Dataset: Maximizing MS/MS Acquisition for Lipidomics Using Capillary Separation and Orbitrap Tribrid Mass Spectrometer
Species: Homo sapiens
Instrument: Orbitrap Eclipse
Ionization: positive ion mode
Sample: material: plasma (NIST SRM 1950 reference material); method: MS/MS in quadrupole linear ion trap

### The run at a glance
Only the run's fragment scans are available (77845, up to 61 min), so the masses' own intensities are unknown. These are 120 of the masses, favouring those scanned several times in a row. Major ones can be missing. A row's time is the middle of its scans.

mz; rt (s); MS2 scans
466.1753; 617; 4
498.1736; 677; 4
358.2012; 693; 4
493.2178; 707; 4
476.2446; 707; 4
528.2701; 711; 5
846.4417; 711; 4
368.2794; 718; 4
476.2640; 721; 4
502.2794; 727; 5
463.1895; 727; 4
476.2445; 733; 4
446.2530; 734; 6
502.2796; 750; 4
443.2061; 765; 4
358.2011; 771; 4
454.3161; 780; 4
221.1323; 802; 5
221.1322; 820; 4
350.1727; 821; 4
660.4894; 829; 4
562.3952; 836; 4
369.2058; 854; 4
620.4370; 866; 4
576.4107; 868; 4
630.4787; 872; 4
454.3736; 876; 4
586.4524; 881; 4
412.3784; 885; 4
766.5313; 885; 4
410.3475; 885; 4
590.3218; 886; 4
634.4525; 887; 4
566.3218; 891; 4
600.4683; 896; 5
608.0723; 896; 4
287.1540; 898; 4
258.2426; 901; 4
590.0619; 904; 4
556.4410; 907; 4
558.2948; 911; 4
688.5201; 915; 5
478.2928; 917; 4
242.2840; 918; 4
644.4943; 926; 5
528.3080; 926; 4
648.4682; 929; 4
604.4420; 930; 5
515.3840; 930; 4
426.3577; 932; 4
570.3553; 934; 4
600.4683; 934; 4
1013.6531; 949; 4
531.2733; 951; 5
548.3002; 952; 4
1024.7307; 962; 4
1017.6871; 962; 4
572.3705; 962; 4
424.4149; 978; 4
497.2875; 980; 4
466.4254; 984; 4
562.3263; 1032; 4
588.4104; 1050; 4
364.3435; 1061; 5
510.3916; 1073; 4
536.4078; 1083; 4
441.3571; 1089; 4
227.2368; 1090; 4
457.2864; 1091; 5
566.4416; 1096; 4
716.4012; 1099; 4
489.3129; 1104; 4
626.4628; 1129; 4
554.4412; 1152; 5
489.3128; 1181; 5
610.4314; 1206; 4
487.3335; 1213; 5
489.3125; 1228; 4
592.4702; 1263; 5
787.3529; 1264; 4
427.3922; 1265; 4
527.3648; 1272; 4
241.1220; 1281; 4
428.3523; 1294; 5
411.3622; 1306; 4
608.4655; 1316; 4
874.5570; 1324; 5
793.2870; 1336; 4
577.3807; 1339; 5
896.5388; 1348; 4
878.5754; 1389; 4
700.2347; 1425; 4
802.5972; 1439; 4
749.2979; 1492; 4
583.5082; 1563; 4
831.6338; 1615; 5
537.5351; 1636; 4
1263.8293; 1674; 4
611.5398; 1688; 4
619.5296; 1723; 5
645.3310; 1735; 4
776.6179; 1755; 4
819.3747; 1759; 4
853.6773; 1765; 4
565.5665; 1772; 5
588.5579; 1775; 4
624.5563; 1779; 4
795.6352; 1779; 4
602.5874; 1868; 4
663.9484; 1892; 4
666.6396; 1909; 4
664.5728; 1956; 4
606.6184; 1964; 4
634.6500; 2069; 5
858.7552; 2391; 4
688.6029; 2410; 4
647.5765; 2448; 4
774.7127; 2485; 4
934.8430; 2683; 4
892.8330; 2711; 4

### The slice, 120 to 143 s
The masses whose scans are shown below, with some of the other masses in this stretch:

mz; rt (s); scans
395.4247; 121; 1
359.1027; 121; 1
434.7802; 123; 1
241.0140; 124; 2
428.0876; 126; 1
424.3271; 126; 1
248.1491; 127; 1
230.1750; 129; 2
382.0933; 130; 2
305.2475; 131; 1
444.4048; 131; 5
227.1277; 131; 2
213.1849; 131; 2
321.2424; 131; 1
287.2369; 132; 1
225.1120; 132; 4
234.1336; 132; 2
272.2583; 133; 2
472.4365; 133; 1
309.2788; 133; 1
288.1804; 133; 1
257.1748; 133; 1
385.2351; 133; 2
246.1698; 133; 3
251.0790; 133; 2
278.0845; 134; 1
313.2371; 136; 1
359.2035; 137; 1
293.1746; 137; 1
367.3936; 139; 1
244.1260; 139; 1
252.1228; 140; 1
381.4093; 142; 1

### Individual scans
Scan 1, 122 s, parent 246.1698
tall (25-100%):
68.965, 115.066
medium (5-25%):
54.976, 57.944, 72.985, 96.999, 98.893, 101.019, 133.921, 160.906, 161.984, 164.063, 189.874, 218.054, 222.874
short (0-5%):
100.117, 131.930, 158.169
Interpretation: Ion formula probably C12H24NO4+. Some main peaks are unassigned, so the spectrum may be mixed.

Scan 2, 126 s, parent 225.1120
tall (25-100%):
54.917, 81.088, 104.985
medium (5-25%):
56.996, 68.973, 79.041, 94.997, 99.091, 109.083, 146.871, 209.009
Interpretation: Ion formula C12H17O4+; adduct and structure open. This scan alone may not settle the call.

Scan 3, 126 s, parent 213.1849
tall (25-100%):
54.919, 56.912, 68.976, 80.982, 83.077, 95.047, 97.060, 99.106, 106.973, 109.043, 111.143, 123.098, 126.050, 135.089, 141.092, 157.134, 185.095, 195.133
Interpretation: Ion formula probably C13H25O2+. Some main peaks are unassigned, so the spectrum may be mixed.

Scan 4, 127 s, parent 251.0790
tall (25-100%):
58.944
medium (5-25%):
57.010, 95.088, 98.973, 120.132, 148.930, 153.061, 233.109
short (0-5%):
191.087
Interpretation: Ion formula probably C13H12N2NaO2+. Another ion of the same compound would help confirm this. Some main peaks are unassigned, so the spectrum may be mixed.

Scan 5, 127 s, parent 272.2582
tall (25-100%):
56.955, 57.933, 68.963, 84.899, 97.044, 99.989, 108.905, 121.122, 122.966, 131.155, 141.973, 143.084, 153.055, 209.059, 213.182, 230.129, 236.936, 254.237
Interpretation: Ion formula probably C16H34NO2+. Some main peaks are unassigned, so the spectrum may be mixed.

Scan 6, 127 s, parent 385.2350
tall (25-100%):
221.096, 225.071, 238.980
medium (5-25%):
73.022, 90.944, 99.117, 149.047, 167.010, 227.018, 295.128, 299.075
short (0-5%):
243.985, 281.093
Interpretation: Ion formula C22H34NaO4+; adduct and structure open. Another ion of the same compound would help confirm this. Some main peaks are unassigned, so the spectrum may be mixed.

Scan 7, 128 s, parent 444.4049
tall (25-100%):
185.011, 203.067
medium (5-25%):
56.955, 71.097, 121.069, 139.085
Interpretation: Ion formula C26H54NO4+; adduct and structure open. This scan alone may not settle the call. Some main peaks are unassigned, so the spectrum may be mixed.

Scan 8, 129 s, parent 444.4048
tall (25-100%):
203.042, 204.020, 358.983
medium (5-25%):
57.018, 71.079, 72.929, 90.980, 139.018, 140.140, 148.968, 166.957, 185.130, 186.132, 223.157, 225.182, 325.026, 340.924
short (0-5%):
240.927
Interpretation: Ion formula probably C26H54NO4+. Some main peaks are unassigned, so the spectrum may be mixed.

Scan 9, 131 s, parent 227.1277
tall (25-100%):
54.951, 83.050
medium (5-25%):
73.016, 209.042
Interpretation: Ion formula C12H19O4+; adduct and structure open. This scan alone may not settle the call. Some main peaks are unassigned, so the spectrum may be mixed.

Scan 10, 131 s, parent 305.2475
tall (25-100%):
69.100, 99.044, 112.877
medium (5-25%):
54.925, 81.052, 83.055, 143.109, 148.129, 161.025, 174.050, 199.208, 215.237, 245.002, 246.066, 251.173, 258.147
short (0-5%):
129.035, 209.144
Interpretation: Ion formula probably C20H33O2+. Some main peaks are unassigned, so the spectrum may be mixed.

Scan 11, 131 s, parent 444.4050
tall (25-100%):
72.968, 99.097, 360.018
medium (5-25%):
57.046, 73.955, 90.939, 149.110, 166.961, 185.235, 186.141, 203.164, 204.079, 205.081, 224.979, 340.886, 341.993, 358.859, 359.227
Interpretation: Ion formula probably C26H54NO4+. Some main peaks are unassigned, so the spectrum may be mixed.

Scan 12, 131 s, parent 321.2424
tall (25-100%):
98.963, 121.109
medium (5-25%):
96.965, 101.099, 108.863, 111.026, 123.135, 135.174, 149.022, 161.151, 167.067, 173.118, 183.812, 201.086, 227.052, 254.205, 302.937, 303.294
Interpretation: Ion formula probably C20H33O3+. Some main peaks are unassigned, so the spectrum may be mixed.

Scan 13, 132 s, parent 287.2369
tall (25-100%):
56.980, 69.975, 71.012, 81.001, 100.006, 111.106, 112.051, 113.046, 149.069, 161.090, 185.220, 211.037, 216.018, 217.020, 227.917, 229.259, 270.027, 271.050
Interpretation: Ion formula probably C20H31O+. Some main peaks are unassigned, so the spectrum may be mixed.

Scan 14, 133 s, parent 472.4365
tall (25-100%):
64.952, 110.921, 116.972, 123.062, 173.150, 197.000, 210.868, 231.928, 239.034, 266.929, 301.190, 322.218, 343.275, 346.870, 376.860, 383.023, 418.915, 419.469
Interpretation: Ion formula probably C28H58NO4+. Some main peaks are unassigned, so the spectrum may be mixed.

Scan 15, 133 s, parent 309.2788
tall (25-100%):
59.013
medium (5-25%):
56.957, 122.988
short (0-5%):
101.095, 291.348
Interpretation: Ion formula probably C20H37O2+. (p = 0.85).
Assigned peaks: 101.095 C6H13O+; 59.013 C2H3O2+
Structure candidates for C20H36O2 [M+H]+, most likely first: 12% Sclareol, C=CC(C)(O)CCC1C(C)(O)CCC2C(C)(C)CCCC21C; 4% Octadeca-3,13-dienyl acetate, CCCCC=CCCCCCCCCC=CCCOC(C)=O; 84% other

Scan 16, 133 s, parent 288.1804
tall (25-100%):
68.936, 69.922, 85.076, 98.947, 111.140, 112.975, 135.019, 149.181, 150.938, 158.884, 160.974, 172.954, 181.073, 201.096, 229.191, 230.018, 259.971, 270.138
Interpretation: Ion formula probably C14H26NO5+. This scan alone may not settle the call. Some main peaks are unassigned, so the spectrum may be mixed.

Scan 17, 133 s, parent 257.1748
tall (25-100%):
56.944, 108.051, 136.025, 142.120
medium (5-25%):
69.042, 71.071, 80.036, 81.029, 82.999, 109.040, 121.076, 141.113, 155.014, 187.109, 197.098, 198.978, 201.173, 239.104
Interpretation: No formula scored well. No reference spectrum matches.

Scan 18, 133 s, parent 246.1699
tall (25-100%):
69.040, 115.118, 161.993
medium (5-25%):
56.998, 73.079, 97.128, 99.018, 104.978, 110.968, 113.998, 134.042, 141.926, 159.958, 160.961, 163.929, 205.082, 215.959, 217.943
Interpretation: Ion formula probably C12H24NO4+. Some main peaks are unassigned, so the spectrum may be mixed.

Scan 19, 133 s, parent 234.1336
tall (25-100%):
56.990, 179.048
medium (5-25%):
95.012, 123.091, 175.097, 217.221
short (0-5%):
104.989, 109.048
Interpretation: No formula scored well. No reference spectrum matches.

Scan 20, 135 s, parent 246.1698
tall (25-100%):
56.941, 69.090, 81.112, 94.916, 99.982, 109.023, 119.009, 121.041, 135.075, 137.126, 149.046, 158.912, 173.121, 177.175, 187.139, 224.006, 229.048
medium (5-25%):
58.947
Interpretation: Ion formula probably C12H24NO4+. Some main peaks are unassigned, so the spectrum may be mixed.

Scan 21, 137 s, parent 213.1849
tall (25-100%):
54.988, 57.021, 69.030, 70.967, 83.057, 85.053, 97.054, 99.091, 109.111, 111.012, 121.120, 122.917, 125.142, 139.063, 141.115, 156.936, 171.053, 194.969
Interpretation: Ion formula probably C13H25O2+. Some main peaks are unassigned, so the spectrum may be mixed.

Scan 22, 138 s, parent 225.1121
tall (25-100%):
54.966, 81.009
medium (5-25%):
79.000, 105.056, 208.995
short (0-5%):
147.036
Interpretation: Ion formula C12H17O4+; adduct and structure open. This scan alone may not settle the call.

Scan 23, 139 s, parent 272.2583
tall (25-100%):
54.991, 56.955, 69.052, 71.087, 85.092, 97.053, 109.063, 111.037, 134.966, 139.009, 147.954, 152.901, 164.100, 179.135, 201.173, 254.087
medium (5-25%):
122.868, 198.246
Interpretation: Ion formula probably C16H34NO2+. Some main peaks are unassigned, so the spectrum may be mixed.

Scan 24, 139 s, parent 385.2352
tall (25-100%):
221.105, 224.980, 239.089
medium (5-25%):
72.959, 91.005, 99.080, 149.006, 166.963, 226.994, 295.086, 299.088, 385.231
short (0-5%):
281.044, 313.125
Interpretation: Ion formula C22H34NaO4+; adduct and structure open. Another ion of the same compound would help confirm this. Some main peaks are unassigned, so the spectrum may be mixed.

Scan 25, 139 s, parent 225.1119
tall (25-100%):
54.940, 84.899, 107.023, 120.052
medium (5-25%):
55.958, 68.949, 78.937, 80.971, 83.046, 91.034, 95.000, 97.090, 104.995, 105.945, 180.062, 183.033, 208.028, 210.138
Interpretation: Ion formula C12H17O4+; adduct and structure open. This scan alone may not settle the call. Some main peaks are unassigned, so the spectrum may be mixed.

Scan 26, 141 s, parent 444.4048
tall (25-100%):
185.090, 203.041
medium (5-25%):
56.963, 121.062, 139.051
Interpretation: Ion formula C26H54NO4+; adduct and structure open. This scan alone may not settle the call. Some main peaks are unassigned, so the spectrum may be mixed.

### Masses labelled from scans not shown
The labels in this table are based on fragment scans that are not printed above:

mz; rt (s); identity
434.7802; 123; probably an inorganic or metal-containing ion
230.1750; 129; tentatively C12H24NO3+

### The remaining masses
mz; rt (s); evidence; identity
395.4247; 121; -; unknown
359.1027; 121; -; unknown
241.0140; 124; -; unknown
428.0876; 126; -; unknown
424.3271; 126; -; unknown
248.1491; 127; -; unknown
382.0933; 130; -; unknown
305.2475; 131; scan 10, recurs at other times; tentatively C20H33O2+ (the spectrum may be mixed) (perhaps background, or a peak's tail)
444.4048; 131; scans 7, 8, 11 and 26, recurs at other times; probably C26H54NO4+ (the spectrum may be mixed) (perhaps background, or a peak's tail)
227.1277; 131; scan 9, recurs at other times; probably C12H19O4+ (the spectrum may be mixed) (perhaps background, or a peak's tail)
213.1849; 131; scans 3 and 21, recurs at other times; tentatively C13H25O2+ (the spectrum may be mixed) (perhaps background, or a peak's tail)
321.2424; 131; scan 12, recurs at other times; tentatively C20H33O3+ (the spectrum may be mixed) (perhaps background, or a peak's tail)
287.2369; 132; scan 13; tentatively C20H31O+ (the spectrum may be mixed)
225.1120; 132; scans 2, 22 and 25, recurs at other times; probably C12H17O4+ (perhaps background, or a peak's tail)
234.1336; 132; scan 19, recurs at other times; unknown (perhaps background, or a peak's tail)
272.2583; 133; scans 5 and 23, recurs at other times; tentatively C16H34NO2+ (the spectrum may be mixed) (perhaps background, or a peak's tail)
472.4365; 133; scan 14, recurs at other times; tentatively C28H58NO4+ (the spectrum may be mixed) (perhaps background, or a peak's tail)
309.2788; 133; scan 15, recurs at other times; tentatively C20H37O2+ (perhaps background, or a peak's tail)
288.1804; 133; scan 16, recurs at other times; tentatively C14H26NO5+ (the spectrum may be mixed) (perhaps background, or a peak's tail)
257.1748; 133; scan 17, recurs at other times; unknown (perhaps background, or a peak's tail)
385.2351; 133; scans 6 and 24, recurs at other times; probably C22H34NaO4+ (the spectrum may be mixed) (perhaps background, or a peak's tail)
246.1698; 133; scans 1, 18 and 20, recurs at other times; tentatively C12H24NO4+ (the spectrum may be mixed) (perhaps background, or a peak's tail)
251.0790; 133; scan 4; tentatively C13H12N2NaO2+ (the spectrum may be mixed)
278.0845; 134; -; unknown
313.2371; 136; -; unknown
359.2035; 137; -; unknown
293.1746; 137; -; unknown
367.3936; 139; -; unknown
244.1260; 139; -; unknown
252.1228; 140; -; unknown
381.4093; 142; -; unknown